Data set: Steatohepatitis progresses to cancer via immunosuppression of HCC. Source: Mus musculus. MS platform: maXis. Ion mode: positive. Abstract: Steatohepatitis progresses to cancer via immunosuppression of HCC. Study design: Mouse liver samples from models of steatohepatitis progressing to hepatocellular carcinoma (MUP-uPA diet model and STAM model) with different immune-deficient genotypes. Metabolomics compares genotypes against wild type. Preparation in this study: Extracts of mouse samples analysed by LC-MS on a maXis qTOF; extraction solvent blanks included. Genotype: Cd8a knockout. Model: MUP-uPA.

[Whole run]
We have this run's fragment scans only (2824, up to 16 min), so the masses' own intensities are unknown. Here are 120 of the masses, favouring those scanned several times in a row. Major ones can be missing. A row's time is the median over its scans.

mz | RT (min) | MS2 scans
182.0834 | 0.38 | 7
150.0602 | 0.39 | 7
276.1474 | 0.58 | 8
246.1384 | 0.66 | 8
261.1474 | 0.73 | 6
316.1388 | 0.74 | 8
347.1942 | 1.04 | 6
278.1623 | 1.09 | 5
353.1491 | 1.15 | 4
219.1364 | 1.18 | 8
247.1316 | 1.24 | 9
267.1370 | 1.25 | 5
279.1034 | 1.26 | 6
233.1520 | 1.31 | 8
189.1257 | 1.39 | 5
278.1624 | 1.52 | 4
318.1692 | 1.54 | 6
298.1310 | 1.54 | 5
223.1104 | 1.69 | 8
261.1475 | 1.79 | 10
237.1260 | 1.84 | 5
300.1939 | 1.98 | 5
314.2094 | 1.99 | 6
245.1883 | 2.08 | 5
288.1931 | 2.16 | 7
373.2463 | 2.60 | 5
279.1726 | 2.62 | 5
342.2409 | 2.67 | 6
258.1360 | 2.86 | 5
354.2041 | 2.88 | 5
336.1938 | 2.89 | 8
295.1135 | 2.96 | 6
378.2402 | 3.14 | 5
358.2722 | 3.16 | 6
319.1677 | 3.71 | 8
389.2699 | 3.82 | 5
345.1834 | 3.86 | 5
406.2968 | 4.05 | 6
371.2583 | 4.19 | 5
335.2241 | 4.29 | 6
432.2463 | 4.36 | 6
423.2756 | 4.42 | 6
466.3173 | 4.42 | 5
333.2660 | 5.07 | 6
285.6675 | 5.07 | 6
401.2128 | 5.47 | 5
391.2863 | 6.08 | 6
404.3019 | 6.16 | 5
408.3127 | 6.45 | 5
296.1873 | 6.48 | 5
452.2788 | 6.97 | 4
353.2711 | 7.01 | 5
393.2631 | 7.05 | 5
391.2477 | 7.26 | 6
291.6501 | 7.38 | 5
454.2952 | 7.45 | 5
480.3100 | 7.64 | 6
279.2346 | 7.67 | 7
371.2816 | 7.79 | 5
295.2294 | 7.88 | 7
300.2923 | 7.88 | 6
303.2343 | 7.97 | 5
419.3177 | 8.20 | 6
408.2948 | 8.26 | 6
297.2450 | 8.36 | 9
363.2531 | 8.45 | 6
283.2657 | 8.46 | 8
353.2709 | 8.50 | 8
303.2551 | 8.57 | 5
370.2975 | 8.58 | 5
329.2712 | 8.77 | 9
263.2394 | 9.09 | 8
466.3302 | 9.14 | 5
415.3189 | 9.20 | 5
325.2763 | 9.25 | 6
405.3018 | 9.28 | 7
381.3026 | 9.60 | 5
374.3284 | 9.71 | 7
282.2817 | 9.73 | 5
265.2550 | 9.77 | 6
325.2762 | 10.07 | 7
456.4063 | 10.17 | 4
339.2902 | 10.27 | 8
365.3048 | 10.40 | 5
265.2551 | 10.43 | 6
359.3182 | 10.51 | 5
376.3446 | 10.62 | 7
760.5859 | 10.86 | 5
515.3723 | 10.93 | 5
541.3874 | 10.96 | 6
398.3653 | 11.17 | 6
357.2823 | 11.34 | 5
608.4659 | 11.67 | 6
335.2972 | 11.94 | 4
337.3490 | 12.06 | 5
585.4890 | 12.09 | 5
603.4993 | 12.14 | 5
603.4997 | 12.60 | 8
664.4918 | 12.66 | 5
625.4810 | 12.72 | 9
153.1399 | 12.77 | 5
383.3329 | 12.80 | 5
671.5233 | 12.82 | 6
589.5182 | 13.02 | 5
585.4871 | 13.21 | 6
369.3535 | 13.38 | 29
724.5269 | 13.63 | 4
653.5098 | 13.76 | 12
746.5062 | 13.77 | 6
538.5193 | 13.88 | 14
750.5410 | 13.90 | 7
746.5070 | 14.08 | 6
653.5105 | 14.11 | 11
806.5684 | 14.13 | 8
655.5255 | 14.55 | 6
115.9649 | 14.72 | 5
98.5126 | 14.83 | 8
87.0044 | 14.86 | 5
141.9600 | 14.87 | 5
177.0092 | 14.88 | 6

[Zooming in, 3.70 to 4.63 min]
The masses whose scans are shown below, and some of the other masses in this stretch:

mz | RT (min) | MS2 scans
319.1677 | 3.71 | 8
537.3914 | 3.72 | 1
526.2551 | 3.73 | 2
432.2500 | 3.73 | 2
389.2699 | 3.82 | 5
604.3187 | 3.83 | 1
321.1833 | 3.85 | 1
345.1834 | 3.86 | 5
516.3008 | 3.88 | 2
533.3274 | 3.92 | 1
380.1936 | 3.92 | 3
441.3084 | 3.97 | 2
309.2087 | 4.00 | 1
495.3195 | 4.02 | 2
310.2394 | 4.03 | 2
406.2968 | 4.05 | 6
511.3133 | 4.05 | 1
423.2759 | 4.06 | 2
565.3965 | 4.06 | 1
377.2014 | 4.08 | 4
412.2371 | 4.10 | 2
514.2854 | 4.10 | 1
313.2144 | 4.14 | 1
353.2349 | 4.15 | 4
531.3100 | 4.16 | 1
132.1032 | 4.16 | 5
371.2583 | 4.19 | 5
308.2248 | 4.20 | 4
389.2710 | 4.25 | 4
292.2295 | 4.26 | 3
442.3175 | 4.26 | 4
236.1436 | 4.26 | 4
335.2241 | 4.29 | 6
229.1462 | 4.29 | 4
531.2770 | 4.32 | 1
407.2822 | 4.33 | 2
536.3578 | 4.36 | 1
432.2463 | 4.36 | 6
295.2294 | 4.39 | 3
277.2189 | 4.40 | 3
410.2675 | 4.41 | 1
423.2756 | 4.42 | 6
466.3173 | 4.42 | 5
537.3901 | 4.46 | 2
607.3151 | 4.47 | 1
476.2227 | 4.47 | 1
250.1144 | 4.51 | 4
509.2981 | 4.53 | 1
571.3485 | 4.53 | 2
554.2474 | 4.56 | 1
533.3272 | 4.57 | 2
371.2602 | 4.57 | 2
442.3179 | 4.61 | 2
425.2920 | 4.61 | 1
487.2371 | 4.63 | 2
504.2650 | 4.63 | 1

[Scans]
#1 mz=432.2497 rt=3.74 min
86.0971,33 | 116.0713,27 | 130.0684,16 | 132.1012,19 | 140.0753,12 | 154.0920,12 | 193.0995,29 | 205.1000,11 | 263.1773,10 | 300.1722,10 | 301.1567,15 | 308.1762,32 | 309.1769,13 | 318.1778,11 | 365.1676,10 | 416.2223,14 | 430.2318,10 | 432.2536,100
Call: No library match. Formula: undetermined. By mass alone: 116.0713 C5H10NO2+, 86.0971 C5H12N+.

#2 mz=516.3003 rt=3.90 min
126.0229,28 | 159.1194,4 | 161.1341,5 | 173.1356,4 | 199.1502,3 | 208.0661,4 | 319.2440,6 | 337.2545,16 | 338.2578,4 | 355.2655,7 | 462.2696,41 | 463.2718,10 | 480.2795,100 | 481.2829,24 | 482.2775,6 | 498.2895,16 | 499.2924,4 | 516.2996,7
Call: [M+H]+ of taurohyocholic acid (C26H45NO7S); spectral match. CC(CCC(=O)NCCS(=O)(=O)O)C1CCC2C3C(O)C(O)C4CC(O)CCC4(C)C3CCC12C Ambiguous: Taurocholic acid (CC(CCC(O)=NCCS(=O)(=O)O)C1CCC2C3C(O)CC4CC(O)CCC4(C)C3CC(O)C12C) fits too. (Lipids and lipid-like molecules > Steroids and steroid derivatives)

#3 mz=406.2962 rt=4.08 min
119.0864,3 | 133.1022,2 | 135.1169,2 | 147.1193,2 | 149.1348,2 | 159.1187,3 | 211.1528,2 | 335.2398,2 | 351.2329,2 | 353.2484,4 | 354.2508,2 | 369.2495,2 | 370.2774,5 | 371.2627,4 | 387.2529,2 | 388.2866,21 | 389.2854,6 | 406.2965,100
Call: The ion is C24H40NO4+. Class: Steroids and steroid derivatives.

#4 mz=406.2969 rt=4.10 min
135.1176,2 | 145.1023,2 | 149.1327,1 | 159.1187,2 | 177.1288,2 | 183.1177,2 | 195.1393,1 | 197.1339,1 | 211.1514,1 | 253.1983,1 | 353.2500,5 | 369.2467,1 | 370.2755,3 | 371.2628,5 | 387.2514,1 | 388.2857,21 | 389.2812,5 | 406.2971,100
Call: Best ion formula, uncertain: C24H40NO4+.

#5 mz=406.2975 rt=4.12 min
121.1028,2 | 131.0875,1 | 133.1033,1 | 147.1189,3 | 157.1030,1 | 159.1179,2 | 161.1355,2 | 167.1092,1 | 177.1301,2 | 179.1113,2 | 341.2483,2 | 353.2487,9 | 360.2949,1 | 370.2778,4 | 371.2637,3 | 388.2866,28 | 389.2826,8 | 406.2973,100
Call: The ion is C24H40NO4+. Class: Steroids and steroid derivatives.

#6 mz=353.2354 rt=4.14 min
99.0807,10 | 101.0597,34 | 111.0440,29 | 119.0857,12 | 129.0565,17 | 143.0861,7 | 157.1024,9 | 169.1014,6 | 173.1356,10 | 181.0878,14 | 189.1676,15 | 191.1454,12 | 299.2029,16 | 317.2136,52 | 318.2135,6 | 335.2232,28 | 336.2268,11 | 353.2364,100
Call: Best ion formula, uncertain: C20H33O5+.

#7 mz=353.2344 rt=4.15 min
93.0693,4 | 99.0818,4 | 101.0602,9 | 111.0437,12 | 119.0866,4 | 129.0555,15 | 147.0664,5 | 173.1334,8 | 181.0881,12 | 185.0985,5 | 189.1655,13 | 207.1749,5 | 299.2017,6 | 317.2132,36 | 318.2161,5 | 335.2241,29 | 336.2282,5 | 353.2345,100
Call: Fragments: 335.2241 C20H31O4+, 317.2132 C20H29O3+. The ion is C20H33O5+.

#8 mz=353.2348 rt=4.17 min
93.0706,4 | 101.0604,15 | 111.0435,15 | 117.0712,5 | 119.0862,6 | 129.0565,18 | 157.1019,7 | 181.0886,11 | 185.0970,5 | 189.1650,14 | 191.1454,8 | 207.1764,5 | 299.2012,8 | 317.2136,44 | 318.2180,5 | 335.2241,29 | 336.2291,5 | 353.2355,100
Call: The ion is C20H33O5+.

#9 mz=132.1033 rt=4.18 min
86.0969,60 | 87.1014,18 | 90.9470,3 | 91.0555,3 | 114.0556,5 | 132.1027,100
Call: Ion C6H14NO2+, likely [M+H]+ of C6H13NO2; structure open. Class: Carboxylic acids and derivatives.
Ranked candidates for C6H13NO2 [M+H]+:
  Leucine, CC(C)CC(N)C(=O)O: 0.36
  none of these: 0.64

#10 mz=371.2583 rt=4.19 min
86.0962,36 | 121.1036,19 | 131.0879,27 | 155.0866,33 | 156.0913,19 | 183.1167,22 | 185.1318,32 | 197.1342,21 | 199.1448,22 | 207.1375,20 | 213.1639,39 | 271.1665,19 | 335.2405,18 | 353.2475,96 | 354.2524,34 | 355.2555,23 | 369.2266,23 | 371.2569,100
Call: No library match. Formula candidates: C19H35N2O5+ 0.16. Losses from the precursor: H2O to 353.2475. By mass alone: 155.0866 C12H11+, 121.1036 C9H13+, 86.0962 C5H12N+.

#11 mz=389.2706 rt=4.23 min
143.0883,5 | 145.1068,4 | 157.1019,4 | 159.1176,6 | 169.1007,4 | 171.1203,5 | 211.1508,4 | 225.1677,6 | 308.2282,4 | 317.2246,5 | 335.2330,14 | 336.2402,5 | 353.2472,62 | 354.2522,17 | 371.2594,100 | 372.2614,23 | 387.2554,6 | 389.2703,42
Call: Ion C24H37O4+, likely [M+H]+ of C24H36O4; structure open. Class: Steroids and steroid derivatives. This scan alone may not settle the call.
Ranked candidates for C24H36O4 [M+H]+:
  3,12-Diketocholanic acid, CC(CCC(=O)O)C1CCC2C3CCC4CC(=O)CCC4(C)C3CC(=O)C12C: 0.22
  3beta-Hydroxy-11-oxo-5beta-chol-8-en-24-oic Acid, CC(CCC(=O)O)C1CCC2C3=C(C(=O)CC21C)C1(C)CCC(O)CC1CC3: 0.06
  3alpha-Hydroxy-15-oxo-5beta-chol-8-en-24-oic Acid, CC(CCC(=O)O)C1CC(=O)C2C3=C(CCC21C)C1(C)CCC(O)CC1CC3: 0.05
  7alpha-hydroxy-3-oxochol-4-en-24-oate, CC(CCC(=O)O)C1CCC2C3C(O)CC4=CC(=O)CCC4(C)C3CCC12C: 0.04
  none of these: 0.63

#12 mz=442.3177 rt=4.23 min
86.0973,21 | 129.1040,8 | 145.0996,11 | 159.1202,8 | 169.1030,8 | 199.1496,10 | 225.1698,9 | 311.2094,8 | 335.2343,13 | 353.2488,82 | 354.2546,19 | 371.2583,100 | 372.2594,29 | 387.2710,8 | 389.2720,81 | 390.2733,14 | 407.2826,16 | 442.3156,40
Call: The ion is C24H44NO6+. Class: Steroids and steroid derivatives.

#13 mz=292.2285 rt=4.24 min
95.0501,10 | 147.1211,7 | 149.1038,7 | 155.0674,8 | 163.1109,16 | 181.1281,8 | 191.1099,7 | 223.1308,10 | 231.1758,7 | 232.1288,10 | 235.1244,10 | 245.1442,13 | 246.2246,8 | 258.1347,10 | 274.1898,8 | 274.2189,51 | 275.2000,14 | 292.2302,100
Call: Fragments: 275.2000 C18H27O2+, 274.2189 C18H28NO+, 95.0501 C6H7O+. The ion is C18H30NO2+.

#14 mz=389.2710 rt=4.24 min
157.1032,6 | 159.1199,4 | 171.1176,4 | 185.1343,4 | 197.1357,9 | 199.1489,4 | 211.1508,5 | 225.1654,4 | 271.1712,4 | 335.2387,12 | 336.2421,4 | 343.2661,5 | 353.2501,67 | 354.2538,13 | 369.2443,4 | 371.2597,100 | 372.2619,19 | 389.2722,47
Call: The ion is C24H37O4+. Class: Steroids and steroid derivatives.

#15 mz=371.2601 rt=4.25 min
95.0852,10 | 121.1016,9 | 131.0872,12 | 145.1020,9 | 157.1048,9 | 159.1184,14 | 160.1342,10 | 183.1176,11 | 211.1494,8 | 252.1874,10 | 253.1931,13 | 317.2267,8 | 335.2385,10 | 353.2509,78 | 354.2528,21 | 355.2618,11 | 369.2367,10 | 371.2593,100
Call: Elutes with scan 11, and the two masses fit one molecule, C24H36O4, as [M+H]+ there and [M+H-H2O]+ here. That would make the ion C24H35O3+.

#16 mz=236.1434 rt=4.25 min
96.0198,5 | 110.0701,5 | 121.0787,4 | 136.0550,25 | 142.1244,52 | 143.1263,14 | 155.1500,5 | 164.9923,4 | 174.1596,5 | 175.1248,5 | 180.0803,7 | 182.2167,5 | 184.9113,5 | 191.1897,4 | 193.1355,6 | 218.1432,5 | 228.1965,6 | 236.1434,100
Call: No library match. Formula: undetermined. Losses from the precursor: C4H8 to 180.0803.

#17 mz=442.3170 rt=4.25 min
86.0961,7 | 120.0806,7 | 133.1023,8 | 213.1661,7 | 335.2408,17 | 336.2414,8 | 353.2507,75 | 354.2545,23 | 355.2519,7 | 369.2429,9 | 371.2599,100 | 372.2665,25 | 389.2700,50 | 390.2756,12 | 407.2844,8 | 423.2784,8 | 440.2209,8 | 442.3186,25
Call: Tentatively CC(CCC(=O)O)C1CCC2C3C(O)C(O)C4CC(O)CCC4(C)C3CC(O)C12C (C24H40O6, [M+NH4]+). Class: Steroids and steroid derivatives.
Ranked candidates for C24H40O6 [M+NH4]+:
  CC(CCC(=O)O)C1CCC2C3C(O)C(O)C4CC(O)CCC4(C)C3CC(O)C12C: 0.54
  CC(CCC(=O)O)C1CCC2C3C(O)CC4(O)CC(O)CCC4(C)C3CC(O)C12C: 0.04
  2b-Hydroxycholate, CC(CCC(=O)O)C1CCC2C3C(O)CC4CC(O)C(O)CC4(C)C3CC(O)C12C: 0.03
  none of these: 0.39

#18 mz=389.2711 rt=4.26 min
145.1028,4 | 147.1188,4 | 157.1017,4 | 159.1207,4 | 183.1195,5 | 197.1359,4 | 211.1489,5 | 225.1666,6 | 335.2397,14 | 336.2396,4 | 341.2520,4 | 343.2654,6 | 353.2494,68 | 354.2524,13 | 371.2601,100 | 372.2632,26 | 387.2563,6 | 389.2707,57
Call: Appears at about the same time as scan 17, and together they fit one molecule, C24H40O6, as [M+NH4]+ there and [M+H-2H2O]+ here. So this ion is probably C24H37O4+.

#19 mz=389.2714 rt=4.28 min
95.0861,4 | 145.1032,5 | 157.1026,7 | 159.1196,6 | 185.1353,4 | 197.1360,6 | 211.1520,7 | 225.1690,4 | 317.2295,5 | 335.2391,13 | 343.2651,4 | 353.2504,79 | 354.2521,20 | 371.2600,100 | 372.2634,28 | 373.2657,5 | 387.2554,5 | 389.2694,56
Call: Comes out with scan 17, and together they fit one molecule, C24H40O6, as [M+NH4]+ there and [M+H-2H2O]+ here. The ion is then C24H37O4+.

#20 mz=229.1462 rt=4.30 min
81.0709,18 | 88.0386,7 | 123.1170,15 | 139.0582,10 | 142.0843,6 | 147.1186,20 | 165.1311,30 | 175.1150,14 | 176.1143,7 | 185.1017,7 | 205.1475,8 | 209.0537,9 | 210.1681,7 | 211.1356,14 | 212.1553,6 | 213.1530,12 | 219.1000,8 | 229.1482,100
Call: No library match. Formula: undetermined. Losses from the precursor: H2O to 211.1356, 3 H2O to 175.1150, CH2O2 + H2O to 165.1311. By mass alone: 81.0709 C6H9+.

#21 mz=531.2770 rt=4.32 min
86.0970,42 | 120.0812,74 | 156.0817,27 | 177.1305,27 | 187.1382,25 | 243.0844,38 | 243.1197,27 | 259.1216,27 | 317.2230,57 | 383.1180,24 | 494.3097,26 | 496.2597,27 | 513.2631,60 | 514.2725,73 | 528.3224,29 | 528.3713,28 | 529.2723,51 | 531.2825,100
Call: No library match. Formula candidates: C25H43N2O8S+ 0.16; C28H39N2O8+ 0.11. By mass alone: 86.0970 C5H12N+.

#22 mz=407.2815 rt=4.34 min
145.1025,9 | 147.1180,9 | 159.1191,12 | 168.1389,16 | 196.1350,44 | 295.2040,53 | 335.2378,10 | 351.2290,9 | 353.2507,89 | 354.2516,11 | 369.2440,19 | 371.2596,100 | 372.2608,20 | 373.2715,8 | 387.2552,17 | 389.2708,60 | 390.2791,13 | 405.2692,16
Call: Assigned product ions: 389.2708 C24H37O4+, 371.2596 C24H35O3+, 353.2507 C24H33O2+, 159.1191 C12H15+. The ion is C24H39O5+. Class: Steroids and steroid derivatives.

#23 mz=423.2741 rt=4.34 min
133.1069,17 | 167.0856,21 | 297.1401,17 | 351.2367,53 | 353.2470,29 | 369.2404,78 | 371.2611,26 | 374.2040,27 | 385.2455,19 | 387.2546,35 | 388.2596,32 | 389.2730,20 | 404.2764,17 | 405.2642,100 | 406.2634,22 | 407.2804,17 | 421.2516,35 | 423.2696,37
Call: Fragment formulas: 405.2642 C24H37O5+, 351.2367 C24H31O2+. Best ion formula, uncertain: C24H39O6+.

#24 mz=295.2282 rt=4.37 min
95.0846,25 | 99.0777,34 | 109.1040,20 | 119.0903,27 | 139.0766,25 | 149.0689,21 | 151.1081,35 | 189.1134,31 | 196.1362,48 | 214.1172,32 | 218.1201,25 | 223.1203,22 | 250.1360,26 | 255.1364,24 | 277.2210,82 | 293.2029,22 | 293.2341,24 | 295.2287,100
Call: The ion is C18H31O3+. Much of the strong signal is not assigned to this ion.

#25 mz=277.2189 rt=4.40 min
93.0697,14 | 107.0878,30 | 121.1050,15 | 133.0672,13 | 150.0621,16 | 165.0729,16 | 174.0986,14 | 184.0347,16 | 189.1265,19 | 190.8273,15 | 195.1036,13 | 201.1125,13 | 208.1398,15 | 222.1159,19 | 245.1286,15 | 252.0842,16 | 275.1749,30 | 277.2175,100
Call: Best ion formula, uncertain: C18H29O2+. This scan alone may not settle the call. Much of the strong signal is not assigned to this ion.

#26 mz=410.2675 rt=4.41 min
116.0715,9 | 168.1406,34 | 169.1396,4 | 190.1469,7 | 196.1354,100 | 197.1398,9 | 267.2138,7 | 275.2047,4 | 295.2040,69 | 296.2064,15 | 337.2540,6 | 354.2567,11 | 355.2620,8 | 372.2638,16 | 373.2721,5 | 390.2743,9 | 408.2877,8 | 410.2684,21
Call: Assigned ions: 355.2620 C19H35N2O4+, 295.2040 C16H27N2O3+, 196.1354 C11H18NO2+, 190.1469 C9H20NO3+, 168.1406 C10H18NO+, 116.0715 C5H10NO2+. Ion C21H36N3O5+, likely [M+H]+ of C21H35N3O5; structure open. Class: Carboxylic acids and derivatives.

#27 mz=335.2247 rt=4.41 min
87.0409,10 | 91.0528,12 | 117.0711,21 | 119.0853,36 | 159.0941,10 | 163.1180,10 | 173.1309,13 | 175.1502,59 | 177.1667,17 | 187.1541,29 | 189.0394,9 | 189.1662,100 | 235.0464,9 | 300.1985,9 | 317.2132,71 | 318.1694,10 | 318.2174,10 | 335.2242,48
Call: The ion is C20H31O4+.

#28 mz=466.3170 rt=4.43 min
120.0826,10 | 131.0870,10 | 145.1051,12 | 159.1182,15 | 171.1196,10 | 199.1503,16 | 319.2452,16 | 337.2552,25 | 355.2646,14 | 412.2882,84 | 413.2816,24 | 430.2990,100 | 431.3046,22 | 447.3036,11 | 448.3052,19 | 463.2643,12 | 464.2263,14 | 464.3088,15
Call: Ion C26H44NO6+, likely [M+H]+ of C26H43NO6; structure open. Class: Steroids and steroid derivatives.
Ranked candidates for C26H43NO6 [M+H]+:
  glycohyocholic acid, CC(CCC(=O)NCC(=O)O)C1CCC2C3C(O)C(O)C4CC(O)CCC4(C)C3CCC12C: 0.07
  CC(CCC(=O)NCC(=O)O)C1CCC2C3(O)CCC4CC(O)CCC4(C)C3CC(O)C12C: 0.06
  glycocholic acid, CC(CCC(=O)NCC(=O)O)C1CCC2C3C(O)CC4CC(O)CCC4(C)C3CC(O)C12C: 0.04
  none of these: 0.83

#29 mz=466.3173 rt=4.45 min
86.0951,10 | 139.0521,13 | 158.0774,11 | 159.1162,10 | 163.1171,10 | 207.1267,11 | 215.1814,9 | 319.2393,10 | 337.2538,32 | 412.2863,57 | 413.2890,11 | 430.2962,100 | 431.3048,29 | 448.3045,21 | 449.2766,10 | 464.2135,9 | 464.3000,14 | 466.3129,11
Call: Fragment formulas: 430.2962 C26H40NO4+, 412.2863 C26H38NO3+, 337.2538 C24H33O+, 215.1814 C16H23+. The ion is C26H44NO6+. Class: Steroids and steroid derivatives.

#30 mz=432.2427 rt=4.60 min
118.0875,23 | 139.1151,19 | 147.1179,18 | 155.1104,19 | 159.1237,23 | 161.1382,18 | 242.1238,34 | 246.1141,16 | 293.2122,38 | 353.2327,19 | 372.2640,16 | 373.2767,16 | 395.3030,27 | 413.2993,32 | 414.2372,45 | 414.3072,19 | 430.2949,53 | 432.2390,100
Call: Elutes with scan 26, and the two masses fit one molecule, C21H35N3O5, as [M+H]+ there and [M+Na]+ here. Without that clue: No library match. Formula: undetermined. By mass alone: 159.1237 C6H15N4O+, 147.1179 C11H15+, 118.0875 C5H12NO2+.

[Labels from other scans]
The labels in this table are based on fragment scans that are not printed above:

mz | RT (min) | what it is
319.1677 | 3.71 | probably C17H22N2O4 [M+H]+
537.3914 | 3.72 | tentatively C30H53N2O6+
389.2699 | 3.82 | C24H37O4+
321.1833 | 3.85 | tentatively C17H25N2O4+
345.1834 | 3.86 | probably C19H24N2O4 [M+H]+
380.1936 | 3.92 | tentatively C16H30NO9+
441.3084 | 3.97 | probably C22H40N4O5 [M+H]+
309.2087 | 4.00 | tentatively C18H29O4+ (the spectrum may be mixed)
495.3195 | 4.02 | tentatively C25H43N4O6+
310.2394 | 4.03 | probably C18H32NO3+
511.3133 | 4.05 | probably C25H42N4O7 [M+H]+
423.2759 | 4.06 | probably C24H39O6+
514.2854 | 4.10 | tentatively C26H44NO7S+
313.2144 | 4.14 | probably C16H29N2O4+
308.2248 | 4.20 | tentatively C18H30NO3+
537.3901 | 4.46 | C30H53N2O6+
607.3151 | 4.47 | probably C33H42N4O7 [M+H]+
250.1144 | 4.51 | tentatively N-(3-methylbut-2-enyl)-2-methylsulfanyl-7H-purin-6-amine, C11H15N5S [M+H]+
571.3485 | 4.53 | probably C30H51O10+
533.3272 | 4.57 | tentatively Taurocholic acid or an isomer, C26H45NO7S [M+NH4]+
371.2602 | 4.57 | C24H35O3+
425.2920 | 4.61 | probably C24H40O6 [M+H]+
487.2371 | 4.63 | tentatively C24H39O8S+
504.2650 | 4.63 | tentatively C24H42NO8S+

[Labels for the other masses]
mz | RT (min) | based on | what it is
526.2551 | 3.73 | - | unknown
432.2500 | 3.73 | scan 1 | unknown
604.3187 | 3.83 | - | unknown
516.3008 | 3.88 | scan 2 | putatively taurohyocholic acid or an isomer, C26H45NO7S [M+H]+
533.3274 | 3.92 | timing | probably [M+NH4]+ of the molecule that gives 516.3008 (putatively taurohyocholic acid or an isomer)
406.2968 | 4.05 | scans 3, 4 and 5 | C24H40NO4+
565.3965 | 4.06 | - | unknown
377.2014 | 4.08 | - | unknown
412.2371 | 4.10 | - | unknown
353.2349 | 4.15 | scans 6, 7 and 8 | tentatively C20H33O5+
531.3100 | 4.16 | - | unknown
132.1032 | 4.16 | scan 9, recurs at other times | probably C6H13NO2 [M+H]+ (perhaps background, or a peak's tail)
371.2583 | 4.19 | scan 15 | C24H35O3+
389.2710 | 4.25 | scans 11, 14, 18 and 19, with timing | probably [M+H-2H2O]+ of the molecule that gives 442.3175 (C24H40O6)
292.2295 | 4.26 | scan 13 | probably C18H30NO2+
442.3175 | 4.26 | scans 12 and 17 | tentatively CC(CCC(=O)O)C1CCC2C3C(O)C(O)C4CC(O)CCC4(C)C3CC(O)C12C, C24H40O6 [M+NH4]+
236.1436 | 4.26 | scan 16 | unknown
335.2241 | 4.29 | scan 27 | C20H31O4+
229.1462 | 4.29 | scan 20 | unknown
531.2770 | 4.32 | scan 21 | unknown
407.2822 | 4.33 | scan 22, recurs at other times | C24H39O5+ (perhaps background, or a peak's tail)
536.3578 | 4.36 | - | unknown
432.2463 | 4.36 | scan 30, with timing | probably [M+Na]+ of the molecule that gives 410.2675 (C21H35N3O5)
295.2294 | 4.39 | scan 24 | probably C18H31O3+ (the spectrum may be mixed)
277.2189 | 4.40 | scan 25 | tentatively C18H29O2+ (the spectrum may be mixed)
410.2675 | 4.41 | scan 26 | probably C21H35N3O5 [M+H]+
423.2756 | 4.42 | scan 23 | tentatively C24H39O6+
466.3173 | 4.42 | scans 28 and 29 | probably C26H43NO6 [M+H]+
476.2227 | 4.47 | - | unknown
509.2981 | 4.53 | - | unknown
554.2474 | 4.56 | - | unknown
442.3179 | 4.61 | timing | probably [M+NH4]+ of the molecule that gives 425.2920 (C24H40O6)

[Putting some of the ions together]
- At 3.88 min, 2 masses probably come from one molecule, putatively taurohyocholic acid or an isomer (C26H45NO7S): 516.3008 [M+H]+ and 533.3274 [M+NH4]+.
- At 4.26 min, 2 masses probably come from one molecule, tentatively CC(CCC(=O)O)C1CCC2C3C(O)C(O)C4CC(O)CCC4(C)C3CC(O)C12C (C24H40O6): 442.3175 [M+NH4]+ and 389.2710 [M+H-2H2O]+.
- At 4.41 min, 2 masses probably come from one molecule, C21H35N3O5: 410.2675 [M+H]+ and 432.2463 [M+Na]+.
- At 4.61 min, 2 masses probably come from one molecule, C24H40O6: 425.2920 [M+H]+ and 442.3179 [M+NH4]+.